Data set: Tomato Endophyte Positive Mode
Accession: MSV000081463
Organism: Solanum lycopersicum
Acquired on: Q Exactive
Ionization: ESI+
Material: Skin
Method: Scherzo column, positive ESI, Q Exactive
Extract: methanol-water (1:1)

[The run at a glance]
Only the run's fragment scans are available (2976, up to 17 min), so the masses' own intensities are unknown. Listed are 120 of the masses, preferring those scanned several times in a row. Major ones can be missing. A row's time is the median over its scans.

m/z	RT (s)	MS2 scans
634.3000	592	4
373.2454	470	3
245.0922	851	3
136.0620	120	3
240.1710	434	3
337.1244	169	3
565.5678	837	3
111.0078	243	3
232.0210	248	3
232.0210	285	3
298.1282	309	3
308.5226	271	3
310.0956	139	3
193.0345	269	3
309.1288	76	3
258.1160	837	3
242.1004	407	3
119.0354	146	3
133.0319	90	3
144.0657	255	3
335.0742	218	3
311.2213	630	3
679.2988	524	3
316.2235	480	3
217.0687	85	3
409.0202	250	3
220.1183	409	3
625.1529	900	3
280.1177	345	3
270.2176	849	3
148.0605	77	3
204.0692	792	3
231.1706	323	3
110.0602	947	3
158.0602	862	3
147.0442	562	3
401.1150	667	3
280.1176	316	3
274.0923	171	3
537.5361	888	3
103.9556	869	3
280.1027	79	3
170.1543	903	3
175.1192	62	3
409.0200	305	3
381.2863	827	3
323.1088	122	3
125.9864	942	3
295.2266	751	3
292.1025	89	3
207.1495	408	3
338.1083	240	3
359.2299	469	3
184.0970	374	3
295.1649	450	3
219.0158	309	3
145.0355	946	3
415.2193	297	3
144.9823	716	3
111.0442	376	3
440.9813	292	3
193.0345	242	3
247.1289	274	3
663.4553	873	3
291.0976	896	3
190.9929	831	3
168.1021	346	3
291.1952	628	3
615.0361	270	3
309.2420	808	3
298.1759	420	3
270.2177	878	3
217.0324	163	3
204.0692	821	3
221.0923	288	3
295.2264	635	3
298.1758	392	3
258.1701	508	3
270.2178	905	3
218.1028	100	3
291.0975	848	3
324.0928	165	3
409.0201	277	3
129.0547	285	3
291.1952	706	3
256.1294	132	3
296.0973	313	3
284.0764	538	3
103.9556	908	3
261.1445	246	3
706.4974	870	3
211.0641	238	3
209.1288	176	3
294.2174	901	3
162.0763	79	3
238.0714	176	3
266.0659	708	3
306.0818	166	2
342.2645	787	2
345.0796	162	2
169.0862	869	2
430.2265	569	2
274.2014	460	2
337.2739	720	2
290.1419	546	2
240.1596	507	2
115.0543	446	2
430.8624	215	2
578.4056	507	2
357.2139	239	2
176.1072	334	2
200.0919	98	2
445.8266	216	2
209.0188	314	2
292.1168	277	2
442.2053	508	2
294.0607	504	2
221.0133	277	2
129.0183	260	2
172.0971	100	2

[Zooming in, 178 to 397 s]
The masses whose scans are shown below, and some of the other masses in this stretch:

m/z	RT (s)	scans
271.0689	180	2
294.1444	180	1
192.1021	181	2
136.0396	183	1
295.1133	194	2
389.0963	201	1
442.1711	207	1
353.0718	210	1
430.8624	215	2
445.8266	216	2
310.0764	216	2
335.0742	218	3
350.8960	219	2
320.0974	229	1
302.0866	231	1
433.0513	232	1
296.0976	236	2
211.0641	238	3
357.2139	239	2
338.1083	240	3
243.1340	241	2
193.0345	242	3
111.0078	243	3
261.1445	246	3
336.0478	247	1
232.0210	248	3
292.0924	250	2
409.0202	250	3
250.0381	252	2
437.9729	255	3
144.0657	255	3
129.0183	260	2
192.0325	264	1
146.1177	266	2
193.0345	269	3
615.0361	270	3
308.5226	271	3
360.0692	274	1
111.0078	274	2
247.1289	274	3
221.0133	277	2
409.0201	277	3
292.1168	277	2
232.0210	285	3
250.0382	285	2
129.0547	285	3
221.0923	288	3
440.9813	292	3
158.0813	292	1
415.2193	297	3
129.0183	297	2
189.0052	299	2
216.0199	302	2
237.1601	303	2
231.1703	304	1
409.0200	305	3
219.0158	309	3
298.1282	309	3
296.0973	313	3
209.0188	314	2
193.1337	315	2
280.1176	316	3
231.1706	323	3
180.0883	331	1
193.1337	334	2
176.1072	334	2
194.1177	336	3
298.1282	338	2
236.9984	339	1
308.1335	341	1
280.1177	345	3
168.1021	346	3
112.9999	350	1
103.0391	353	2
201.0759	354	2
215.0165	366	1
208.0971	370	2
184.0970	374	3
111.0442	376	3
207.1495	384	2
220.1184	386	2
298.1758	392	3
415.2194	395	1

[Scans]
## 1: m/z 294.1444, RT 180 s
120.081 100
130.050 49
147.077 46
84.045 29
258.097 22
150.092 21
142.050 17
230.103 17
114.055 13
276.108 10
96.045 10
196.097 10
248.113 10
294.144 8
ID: [M+H]+ of C14H19N3O4; probably Phe-Gln, NC(=O)CCC(NC(=O)C(N)Cc1ccccc1)C(=O)O or a near isomer. Class: Carboxylic acids and derivatives.
Assigned peaks:
84.045 C4H6NO+
96.045 C5H6NO+ loss of C9H14N2O3
114.055 C5H8NO2+ loss of C9H12N2O2
120.081 C8H10N+ loss of C6H10N2O4
130.050 C5H8NO3+ loss of C9H12N2O
142.050 C6H8NO3+ loss of C8H12N2O
147.077 C5H11N2O3+ loss of C9H9NO
150.092 C9H12NO+ loss of C5H8N2O3
196.097 C10H14NO3+ loss of C4H6N2O
294.144 C14H20N3O4+ (precursor)

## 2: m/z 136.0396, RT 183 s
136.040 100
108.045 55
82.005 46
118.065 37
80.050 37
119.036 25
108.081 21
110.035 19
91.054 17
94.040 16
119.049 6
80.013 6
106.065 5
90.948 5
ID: Composition C7H6NO2+; not identified further.
Assigned peaks:
80.013 C4H2NO+ loss of C3H4O
80.050 C5H6N+ loss of C2O2
82.005 C4H2O2+•
108.045 C6H6NO+ loss of CO
136.040 C7H6NO2+ (precursor)

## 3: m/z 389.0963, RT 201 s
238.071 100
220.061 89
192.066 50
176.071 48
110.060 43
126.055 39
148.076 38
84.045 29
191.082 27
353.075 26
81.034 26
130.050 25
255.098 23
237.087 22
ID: Likely formula C11H21N2O11P ([M+H]+, ion C11H22N2O11P+).
Assigned peaks:
81.034 C5H5O+
84.045 C4H6NO+
110.060 C6H8NO+
126.055 C6H8NO2+
130.050 C5H8NO3+
148.076 C9H10NO+
176.071 C10H10NO2+
191.082 C10H11N2O2+
192.066 C10H10NO3+
353.075 C11H18N2O9P+ loss of 2 H2O
Chance of each structure for C11H21N2O11P [M+H]+:
NC(=O)CCC(NCC(=O)C(O)C(O)C(O)COP(=O)(O)O)C(=O)O (in silico), p=11%
NC(=O)CCC(N)C(=O)OCC(=O)C(O)C(O)C(O)COP(=O)(O)O, p=4%
something else, p=85%

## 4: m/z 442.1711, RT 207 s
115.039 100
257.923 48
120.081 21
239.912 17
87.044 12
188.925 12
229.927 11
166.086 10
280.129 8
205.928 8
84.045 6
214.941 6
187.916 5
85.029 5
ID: Likely formula C20H27NO10 ([M+H]+, ion C20H28NO10+). This scan alone may not settle the call.
Assigned peaks:
84.045 C4H6NO+
85.029 C4H5O2+
87.044 C4H7O2+
115.039 C5H7O3+
120.081 C8H10N+
166.086 C9H12NO2+
Chance of each structure:
O=C(CCCC(=O)OC1OC(CO)C(O)C(O)C1O)NC(Cc1ccccc1)C(=O)O as [M+H]+ (in silico), p=8%
C=C(C(=O)OCC1OC(OC(=O)C=Cc2ccccc2)C(O)C(O)C1O)C(O)CO as [M+NH4]+, p=5%
COC(=O)CCC(=O)NC(Cc1ccccc1)C(=O)OC1OC(CO)C(O)C(O)C1O as [M+H]+ (in silico), p=3%
something else, p=84%

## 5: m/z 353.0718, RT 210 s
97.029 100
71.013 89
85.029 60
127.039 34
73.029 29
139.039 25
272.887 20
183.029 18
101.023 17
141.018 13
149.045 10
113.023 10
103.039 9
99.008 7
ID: Composition C12H17O12+; not identified further.
Assigned peaks:
71.013 C3H3O2+
73.029 C3H5O2+
85.029 C4H5O2+
97.029 C5H5O2+
99.008 C4H3O3+
101.023 C4H5O3+
103.039 C4H7O3+
113.023 C5H5O3+
127.039 C6H7O3+
139.039 C7H7O3+
141.018 C6H5O4+
149.045 C5H9O5+
183.029 C8H7O5+ loss of C4H10O7

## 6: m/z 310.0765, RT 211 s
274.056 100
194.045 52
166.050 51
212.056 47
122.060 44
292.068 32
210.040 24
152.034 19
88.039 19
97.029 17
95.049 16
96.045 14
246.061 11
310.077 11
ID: Best ion formula, uncertain: C10H16NO10+.
Assigned peaks:
88.039 C3H6NO2+
95.049 C6H7O+
96.045 C5H6NO+
97.029 C5H5O2+
122.060 C7H8NO+ loss of C3H8O9
152.034 C7H6NO3+
166.050 C8H8NO3+
194.045 C9H8NO4+
210.040 C9H8NO5+
212.056 C9H10NO5+
246.061 C9H12NO7+ loss of CH2O2 + H2O
274.056 C10H12NO8+ loss of 2 H2O
292.068 C10H14NO9+ loss of H2O
310.077 C10H16NO10+ (precursor)

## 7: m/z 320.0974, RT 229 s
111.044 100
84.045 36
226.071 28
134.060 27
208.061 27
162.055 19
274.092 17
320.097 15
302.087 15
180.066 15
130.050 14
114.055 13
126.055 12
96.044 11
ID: Composition C12H18NO9+; not identified further.
Assigned peaks:
84.045 C4H6NO+
96.044 C5H6NO+
111.044 C6H7O2+
114.055 C5H8NO2+
126.055 C6H8NO2+ loss of C6H10O7
130.050 C5H8NO3+ loss of C7H10O6
134.060 C8H8NO+ loss of C4H10O8
162.055 C9H8NO2+
180.066 C9H10NO3+ loss of C3H8O6
208.061 C10H10NO4+
226.071 C10H12NO5+ loss of C2H6O4
274.092 C11H16NO7+ loss of CH2O2
302.087 C12H16NO8+ loss of H2O
320.097 C12H18NO9+ (precursor)

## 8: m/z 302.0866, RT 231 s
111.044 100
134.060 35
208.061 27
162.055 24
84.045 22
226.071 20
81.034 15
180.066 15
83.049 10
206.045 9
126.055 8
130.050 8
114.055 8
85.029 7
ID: Best ion formula, uncertain: C12H16NO8+.
Assigned peaks:
81.034 C5H5O+
83.049 C5H7O+
84.045 C4H6NO+
85.029 C4H5O2+
111.044 C6H7O2+ loss of C6H9NO6
114.055 C5H8NO2+ loss of C7H8O6
126.055 C6H8NO2+ loss of C6H8O6
130.050 C5H8NO3+ loss of C7H8O5
134.060 C8H8NO+ loss of C4H8O7
162.055 C9H8NO2+ loss of C3H8O6
180.066 C9H10NO3+ loss of C3H6O5
206.045 C10H8NO4+
208.061 C10H10NO4+ loss of C2H6O4
226.071 C10H12NO5+ loss of C2H4O3

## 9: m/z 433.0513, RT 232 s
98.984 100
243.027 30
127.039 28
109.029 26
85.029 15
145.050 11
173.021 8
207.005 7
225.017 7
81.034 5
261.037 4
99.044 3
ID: Composition C9H23O15P2+; not identified further. This ion alone may not settle the call.
Assigned peaks:
81.034 C5H5O+
85.029 C4H5O2+
98.984 H4O4P+
109.029 C6H5O2+
127.039 C6H7O3+
145.050 C6H9O4+
173.021 C3H10O6P+
207.005 C6H8O6P+
225.017 C6H10O7P+
243.027 C6H12O8P+
261.037 C6H14O9P+ loss of C3H9O6P

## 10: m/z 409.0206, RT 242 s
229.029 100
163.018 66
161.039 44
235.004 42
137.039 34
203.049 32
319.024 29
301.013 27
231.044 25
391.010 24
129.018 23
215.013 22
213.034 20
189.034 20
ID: Likely metal adduct ion.

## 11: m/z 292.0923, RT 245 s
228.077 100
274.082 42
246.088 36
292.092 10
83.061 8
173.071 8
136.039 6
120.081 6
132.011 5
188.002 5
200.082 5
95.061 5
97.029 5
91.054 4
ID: Likely formula C13H13N3O5 ([M+H]+, ion C13H14N3O5+). Class: Carboxylic acids and derivatives.
Assigned peaks:
83.061 C4H7N2+
95.061 C5H7N2+ loss of C8H7NO5
97.029 C5H5O2+ loss of C8H9N3O3
120.081 C8H10N+ loss of C5H4N2O5
136.039 C7H6NO2+ loss of C6H8N2O3
173.071 C10H9N2O+ loss of C3H5NO4
200.082 C11H10N3O+ loss of C2H4O4
228.077 C12H10N3O2+ loss of CH2O2 + H2O
246.088 C12H12N3O3+ loss of CH2O2
274.082 C13H12N3O4+ loss of H2O
292.092 C13H14N3O5+ (precursor)

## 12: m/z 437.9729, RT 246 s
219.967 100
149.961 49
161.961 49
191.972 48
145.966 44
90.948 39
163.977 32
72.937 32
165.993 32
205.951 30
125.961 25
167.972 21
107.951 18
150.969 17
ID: Likely inorganic or metal-containing ion.

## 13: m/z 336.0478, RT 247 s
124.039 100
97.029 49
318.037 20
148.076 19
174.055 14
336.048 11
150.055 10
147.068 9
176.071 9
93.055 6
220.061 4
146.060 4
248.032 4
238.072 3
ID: Tentatively nicotinate mononucleotide, O=C([O-])c1ccc[n+](C2OC(COP(=O)(O)O)C(O)C2O)c1 (C11H14NO9P, [M+H]+).
Assigned peaks:
93.055 C3H9O3+
97.029 C5H5O2+
124.039 C6H6NO2+
146.060 C9H8NO+ loss of C2H7O8P
148.076 C9H10NO+ loss of C2H5O8P
150.055 C8H8NO2+ loss of C3H7O7P
174.055 C10H8NO2+
176.071 C10H10NO2+ loss of CH5O7P
318.037 C11H13NO8P+ loss of H2O
336.048 C11H15NO9P+ (precursor)
Chance of each structure for C11H14NO9P [M+H]+:
nicotinate mononucleotide, O=C([O-])c1ccc[n+](C2OC(COP(=O)(O)O)C(O)C2O)c1, p=54%
O=C(O)c1cccc[n+]1C1OC(COP(=O)([O-])O)C(O)C1O, p=4%
something else, p=42%

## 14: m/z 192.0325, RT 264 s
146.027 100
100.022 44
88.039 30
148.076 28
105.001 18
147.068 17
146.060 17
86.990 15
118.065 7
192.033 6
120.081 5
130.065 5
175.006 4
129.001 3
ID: Likely formula C6H9NO4S ([M+H]+, ion C6H10NO4S+). Class: Carboxylic acids and derivatives.
Assigned peaks:
86.990 C3H3OS+ loss of C3H7NO3
88.039 C3H6NO2+ loss of C3H4O2S
100.022 C4H6NS+ loss of C2H4O4
105.001 C3H5O2S+ loss of C3H5NO2
146.027 C5H8NO2S+ loss of CH2O2
192.033 C6H10NO4S+ (precursor)
Chance of each structure for C6H9NO4S [M+H]+:
2-methyl-1,3-thiazolidine-2,4-dicarboxylic acid, CC1(C(=O)O)NC(C(=O)O)CS1, p=50%
2-(carboxymethyl)-1,3-thiazolidine-4-carboxylic acid, O=C(O)CC1NC(C(=O)O)CS1, p=8%
2-methyl-1,3-thiazolidine-2,5-dicarboxylic acid, CC1(C(=O)O)NCC(C(=O)O)S1, p=5%
thiomorpholine-3,5-dicarboxylic acid, O=C(O)C1CSCC(C(=O)O)N1, p=4%
something else, p=33%

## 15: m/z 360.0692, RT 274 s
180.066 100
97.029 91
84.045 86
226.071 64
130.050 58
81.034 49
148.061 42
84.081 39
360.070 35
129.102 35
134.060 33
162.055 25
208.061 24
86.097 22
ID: Likely formula C10H18NO11P ([M+H]+, ion C10H19NO11P+).
Assigned peaks:
81.034 C5H5O+
84.045 C4H6NO+
84.081 C5H10N+
86.097 C5H12N+
97.029 C5H5O2+
130.050 C5H8NO3+
134.060 C8H8NO+
148.061 C5H10NO4+
162.055 C9H8NO2+
180.066 C9H10NO3+
360.070 C10H19NO11P+ (precursor)
Chance of each structure for C10H18NO11P [M+H]+:
O=C(O)CCC(NCC(=O)C(O)C(O)COP(=O)(O)O)C(=O)O (in silico), p=11%
NC(CCC(=O)O)C(=O)C(=O)C(O)C(O)C(O)COP(=O)(O)O, p=3%
something else, p=86%

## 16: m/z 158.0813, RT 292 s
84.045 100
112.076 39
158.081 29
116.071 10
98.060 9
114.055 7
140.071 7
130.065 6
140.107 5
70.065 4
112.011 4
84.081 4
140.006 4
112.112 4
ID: Composition C7H12NO3+; not identified further.
Assigned peaks:
70.065 C4H8N+ loss of C3H4O3
84.045 C4H6NO+ loss of C3H6O2
84.081 C5H10N+ loss of C2H2O3
98.060 C5H8NO+ loss of C2H4O2
112.076 C6H10NO+ loss of CH2O2
114.055 C5H8NO2+ loss of C2H4O
116.071 C5H10NO2+ loss of C2H2O
140.071 C7H10NO2+ loss of H2O
158.081 C7H12NO3+ (precursor)

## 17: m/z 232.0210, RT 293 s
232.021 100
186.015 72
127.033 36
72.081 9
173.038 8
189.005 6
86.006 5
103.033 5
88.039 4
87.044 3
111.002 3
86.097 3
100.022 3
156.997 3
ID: Likely formula C7H9N3O2S2 ([M+H]+, ion C7H10N3O2S2+).
Assigned peaks:
72.081 C4H10N+ loss of C3N2O2S2
86.006 C3H4NS+ loss of C4H6N2O2S
87.044 C4H7O2+ loss of C3H3N3S2
88.039 C3H6NO2+ loss of C4H4N2S2
100.022 C4H6NS+ loss of C3H4N2O2S
103.033 C3H7N2S+ loss of C4H3NO2S
111.002 C4H3N2S+ loss of C3H7NO2S
127.033 C5H7N2S+ loss of C2H3NO2S
173.038 C6H9N2O2S+ loss of CHNS
186.015 C6H8N3S2+ loss of CH2O2
232.021 C7H10N3O2S2+ (precursor)

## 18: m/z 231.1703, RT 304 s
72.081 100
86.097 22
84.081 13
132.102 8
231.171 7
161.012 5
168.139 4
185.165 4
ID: Likely formula C11H22N2O3 ([M+H]+, ion C11H23N2O3+). Class: Carboxylic acids and derivatives.
Assigned peaks:
72.081 C4H10N+ loss of C7H13NO3
84.081 C5H10N+ loss of C6H13NO3
86.097 C5H12N+ loss of C6H11NO3
132.102 C6H14NO2+ loss of C5H9NO
168.139 C10H18NO+ loss of CH5NO2
231.171 C11H23N2O3+ (precursor)
Chance of each structure for C11H22N2O3 [M+H]+:
Valylleucine, CC(C)CC(NC(=O)C(N)C(C)C)C(=O)O, p=8%
ValylIsoleucine, CCC(C)C(NC(=O)C(N)C(C)C)C(=O)O, p=5%
something else, p=87%

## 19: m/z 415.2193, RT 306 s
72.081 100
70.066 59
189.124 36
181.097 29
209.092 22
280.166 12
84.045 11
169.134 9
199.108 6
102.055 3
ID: Likely formula C18H30N4O7 ([M+H]+, ion C18H31N4O7+).
Assigned peaks:
70.066 C4H8N+
72.081 C4H10N+
84.045 C4H6NO+
169.134 C9H17N2O+
181.097 C9H13N2O2+
189.124 C8H17N2O3+
199.108 C9H15N2O3+
209.092 C10H13N2O3+
280.166 C14H22N3O3+ loss of C4H9NO4
Chance of each structure for C18H30N4O7 [M+H]+:
CC(NC(=O)C(NC(=O)C1CCCN1C(=O)C(N)CCC(=O)O)C(C)C)C(=O)O (in silico), p=15%
something else, p=85%

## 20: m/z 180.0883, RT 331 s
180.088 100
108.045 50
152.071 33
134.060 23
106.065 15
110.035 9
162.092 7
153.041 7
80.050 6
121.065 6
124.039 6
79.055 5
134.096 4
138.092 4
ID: Likely formula C7H9N5O ([M+H]+, ion C7H10N5O+).

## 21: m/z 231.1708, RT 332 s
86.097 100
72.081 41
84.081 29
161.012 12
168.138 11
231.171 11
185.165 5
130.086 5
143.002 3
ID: [M+H]+ of C11H22N2O3; a weak lead is ValylIsoleucine, CCC(C)C(NC(=O)C(N)C(C)C)C(=O)O or something close to it. Class: Carboxylic acids and derivatives.
Assigned peaks:
72.081 C4H10N+ loss of C7H13NO3
84.081 C5H10N+ loss of C6H13NO3
86.097 C5H12N+ loss of C6H11NO3
130.086 C6H12NO2+ loss of C5H11NO
168.138 C10H18NO+ loss of CH5NO2
185.165 C10H21N2O+ loss of CH2O2
231.171 C11H23N2O3+ (precursor)

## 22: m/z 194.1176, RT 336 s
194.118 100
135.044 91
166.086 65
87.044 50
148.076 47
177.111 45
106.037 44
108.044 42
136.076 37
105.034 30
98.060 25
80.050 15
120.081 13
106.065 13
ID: Likely formula C11H15NO2 ([M+H]+, ion C11H16NO2+).
Assigned peaks:
80.050 C5H6N+ loss of C6H10O2
87.044 C4H7O2+ loss of C7H9N
98.060 C5H8NO+ loss of C6H8O
105.034 C7H5O+ loss of C4H11NO
106.065 C7H8N+ loss of C4H8O2
108.044 C6H6NO+ loss of C5H10O
120.081 C8H10N+ loss of C3H6O2
135.044 C8H7O2+ loss of C3H9N
136.076 C8H10NO+ loss of C3H6O
148.076 C9H10NO+ loss of C2H6O
166.086 C9H12NO2+ loss of C2H4
194.118 C11H16NO2+ (precursor)
Chance of each structure:
isoproterenol, CC(C)NCC(O)c1ccc(O)c(O)c1 as [M+H-H2O]+, p=5%
2-phenyl-2-(propylamino)acetic acid, CCCNC(C(=O)O)c1ccccc1 as [M+H]+, p=5%
2-phenyl-2-(propan-2-ylamino)acetic acid, CC(C)NC(C(=O)O)c1ccccc1 as [M+H]+, p=3%
something else, p=87%

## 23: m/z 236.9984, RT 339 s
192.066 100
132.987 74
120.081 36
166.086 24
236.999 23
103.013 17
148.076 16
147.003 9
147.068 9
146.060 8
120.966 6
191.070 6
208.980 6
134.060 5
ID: No annotation.

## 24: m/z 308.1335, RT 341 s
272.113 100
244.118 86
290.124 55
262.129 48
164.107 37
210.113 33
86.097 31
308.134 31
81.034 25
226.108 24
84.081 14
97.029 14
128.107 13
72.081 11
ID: Likely formula C12H21NO8 ([M+H]+, ion C12H22NO8+). Class: Carboxylic acids and derivatives.
Assigned peaks:
72.081 C4H10N+
81.034 C5H5O+
84.081 C5H10N+
86.097 C5H12N+
97.029 C5H5O2+
128.107 C7H14NO+ loss of C5H8O7
164.107 C10H14NO+
210.113 C11H16NO3+
226.108 C11H16NO4+
244.118 C11H18NO5+ loss of CH2O2 + H2O
262.129 C11H20NO6+ loss of CH2O2
272.113 C12H18NO6+ loss of 2 H2O
290.124 C12H20NO7+ loss of H2O
308.134 C12H22NO8+ (precursor)
Chance of each structure for C12H21NO8 [M+H]+:
CC(C)CC(NC(=O)C1OC(O)C(O)C(O)C1O)C(=O)O (in silico), p=14%
CCC(C)C(NC(=O)C1OC(O)C(O)C(O)C1O)C(=O)O (in silico), p=3%
something else, p=83%

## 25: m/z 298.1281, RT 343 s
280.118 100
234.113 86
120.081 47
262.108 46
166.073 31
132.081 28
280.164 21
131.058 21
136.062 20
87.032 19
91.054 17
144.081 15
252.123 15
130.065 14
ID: Likely formula C14H19NO6 ([M+H]+, ion C14H20NO6+). Class: Carboxylic acids and derivatives.
Assigned peaks:
91.054 C7H7+
120.081 C8H10N+ loss of C6H10O6
130.065 C9H8N+ loss of C5H12O6
132.081 C9H10N+ loss of C5H10O6
144.081 C10H10N+ loss of C4H10O6
234.113 C13H16NO3+ loss of CH2O2 + H2O
252.123 C13H18NO4+ loss of CH2O2
262.108 C14H16NO4+ loss of 2 H2O
280.118 C14H18NO5+ loss of H2O
Chance of each structure for C14H19NO6 [M+H]+:
O=C(O)C(Cc1ccccc1)NCC1(O)OCC(O)C1O, p=24%
O=C(O)C(Cc1ccccc1)NCC(=O)C(O)C(O)CO, p=19%
something else, p=57%

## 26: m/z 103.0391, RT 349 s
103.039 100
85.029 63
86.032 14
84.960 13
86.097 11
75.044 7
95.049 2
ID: Neutral losses: H2O to 85.029, CO to 75.044. By mass alone: 85.029 C4H5O2+, 75.044 C3H7O2+.

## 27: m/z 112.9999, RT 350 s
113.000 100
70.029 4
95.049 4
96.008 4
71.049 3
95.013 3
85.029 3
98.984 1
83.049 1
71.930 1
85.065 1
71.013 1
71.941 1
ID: Best ion formula, uncertain: CH6O4P+.

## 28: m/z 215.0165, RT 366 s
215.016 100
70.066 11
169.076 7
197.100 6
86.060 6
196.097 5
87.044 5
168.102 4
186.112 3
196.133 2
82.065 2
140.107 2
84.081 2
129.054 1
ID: By mass alone: 87.044 C4H7O2+.

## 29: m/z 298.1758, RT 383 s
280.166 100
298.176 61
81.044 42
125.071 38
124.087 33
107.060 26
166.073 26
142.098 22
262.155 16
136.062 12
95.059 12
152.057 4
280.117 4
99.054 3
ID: Likely formula C14H23N3O4 ([M+H]+, ion C14H24N3O4+).
Assigned peaks:
81.044 C4H5N2+
107.060 C6H7N2+ loss of C8H17NO4
124.087 C6H10N3+ loss of C8H14O4
125.071 C6H9N2O+ loss of C8H15NO3
142.098 C6H12N3O+ loss of C8H12O3
262.155 C14H20N3O2+ loss of 2 H2O
280.166 C14H22N3O3+ loss of H2O
298.176 C14H24N3O4+ (precursor)
Chance of each structure for C14H23N3O4 [M+H]+:
O=C(O)CCCCCCC(=O)NC(CO)Cc1cnc[nH]1 (in silico), p=17%
something else, p=83%

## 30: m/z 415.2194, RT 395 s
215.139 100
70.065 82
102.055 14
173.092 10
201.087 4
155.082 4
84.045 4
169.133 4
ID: Likely formula C18H30N4O7 ([M+H]+, ion C18H31N4O7+). Class: Polypeptides.
Assigned peaks:
70.065 C4H8N+
102.055 C4H8NO2+
173.092 C7H13N2O3+
201.087 C8H13N2O4+
215.139 C10H19N2O3+
Chance of each structure for C18H30N4O7 [M+H]+:
CC(NC(=O)C(N)CCC(=O)O)C(=O)N1CCCC1C(=O)NC(C(=O)O)C(C)C (in silico), p=10%
CC(N)C(=O)NC(CCC(=O)O)C(=O)N1CCCC1C(=O)NC(C(=O)O)C(C)C (in silico), p=4%
something else, p=86%

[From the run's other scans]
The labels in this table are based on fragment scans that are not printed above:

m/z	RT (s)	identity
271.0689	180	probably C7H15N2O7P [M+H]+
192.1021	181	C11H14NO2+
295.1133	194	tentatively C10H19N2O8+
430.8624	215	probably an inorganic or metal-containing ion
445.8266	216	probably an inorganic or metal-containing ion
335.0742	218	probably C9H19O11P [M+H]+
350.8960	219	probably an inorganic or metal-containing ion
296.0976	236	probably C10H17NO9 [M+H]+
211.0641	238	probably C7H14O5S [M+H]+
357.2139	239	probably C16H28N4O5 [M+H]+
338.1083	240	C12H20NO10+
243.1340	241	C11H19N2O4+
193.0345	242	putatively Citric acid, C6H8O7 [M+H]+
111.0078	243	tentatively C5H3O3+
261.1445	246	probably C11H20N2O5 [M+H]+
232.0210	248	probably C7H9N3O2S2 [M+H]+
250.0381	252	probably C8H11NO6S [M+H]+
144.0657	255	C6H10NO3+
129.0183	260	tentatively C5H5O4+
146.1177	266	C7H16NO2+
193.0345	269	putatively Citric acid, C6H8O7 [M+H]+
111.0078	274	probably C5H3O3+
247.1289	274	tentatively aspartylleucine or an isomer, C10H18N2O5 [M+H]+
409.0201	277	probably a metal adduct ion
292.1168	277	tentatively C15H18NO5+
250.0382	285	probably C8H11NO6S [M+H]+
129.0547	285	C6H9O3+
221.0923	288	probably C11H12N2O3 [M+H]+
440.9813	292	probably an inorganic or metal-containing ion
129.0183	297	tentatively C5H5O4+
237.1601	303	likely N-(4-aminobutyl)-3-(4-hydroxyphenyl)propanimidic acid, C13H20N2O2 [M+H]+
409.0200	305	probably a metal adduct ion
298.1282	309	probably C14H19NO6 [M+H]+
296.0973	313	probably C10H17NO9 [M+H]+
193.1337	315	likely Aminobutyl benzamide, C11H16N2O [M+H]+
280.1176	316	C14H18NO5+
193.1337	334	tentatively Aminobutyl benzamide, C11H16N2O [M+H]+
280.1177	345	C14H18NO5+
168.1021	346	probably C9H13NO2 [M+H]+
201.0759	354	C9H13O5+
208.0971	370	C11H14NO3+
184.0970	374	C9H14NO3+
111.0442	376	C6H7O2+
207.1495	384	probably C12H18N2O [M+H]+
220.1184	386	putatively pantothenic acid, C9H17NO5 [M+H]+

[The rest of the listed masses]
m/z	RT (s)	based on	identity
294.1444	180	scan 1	likely Phe-Gln or an isomer, C14H19N3O4 [M+H]+
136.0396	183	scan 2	C7H6NO2+
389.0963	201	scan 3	probably C11H21N2O11P [M+H]+
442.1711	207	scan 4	probably C20H27NO10 [M+H]+
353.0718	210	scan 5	C12H17O12+
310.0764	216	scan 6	tentatively C10H16NO10+
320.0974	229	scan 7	C12H18NO9+
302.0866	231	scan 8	tentatively C12H16NO8+
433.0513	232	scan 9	probably C9H23O15P2+
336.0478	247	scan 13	tentatively nicotinate mononucleotide, C11H14NO9P [M+H]+
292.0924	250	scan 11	probably C13H13N3O5 [M+H]+
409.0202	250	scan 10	probably a metal adduct ion
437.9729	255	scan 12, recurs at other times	probably an inorganic or metal-containing ion (perhaps background, or a peak's tail)
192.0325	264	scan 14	probably C6H9NO4S [M+H]+
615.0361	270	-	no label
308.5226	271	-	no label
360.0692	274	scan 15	probably C10H18NO11P [M+H]+
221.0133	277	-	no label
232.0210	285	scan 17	probably C7H9N3O2S2 [M+H]+
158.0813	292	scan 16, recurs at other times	C7H12NO3+ (perhaps background, or a peak's tail)
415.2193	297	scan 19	probably C18H30N4O7 [M+H]+
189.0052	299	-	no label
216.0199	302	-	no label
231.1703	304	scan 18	probably C11H22N2O3 [M+H]+
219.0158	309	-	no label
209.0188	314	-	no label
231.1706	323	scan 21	tentatively ValylIsoleucine or an isomer, C11H22N2O3 [M+H]+
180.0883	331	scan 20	probably C7H9N5O [M+H]+
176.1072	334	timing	probably [M+H-NH3]+ of the molecule that gives 193.1337 (tentatively Aminobutyl benzamide)
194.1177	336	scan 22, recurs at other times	probably C11H15NO2 [M+H]+ (perhaps background, or a peak's tail)
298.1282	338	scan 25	probably C14H19NO6 [M+H]+
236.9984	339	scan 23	no label
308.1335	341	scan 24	probably C12H21NO8 [M+H]+
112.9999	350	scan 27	tentatively CH6O4P+
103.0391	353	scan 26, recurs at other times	no label (perhaps background, or a peak's tail)
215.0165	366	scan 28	no label
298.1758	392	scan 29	probably C14H23N3O4 [M+H]+
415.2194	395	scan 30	probably C18H30N4O7 [M+H]+

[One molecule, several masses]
- At 334 s, 2 masses probably come from one molecule, tentatively Aminobutyl benzamide (C11H16N2O): 193.1337 [M+H]+ and 176.1072 [M+H-NH3]+.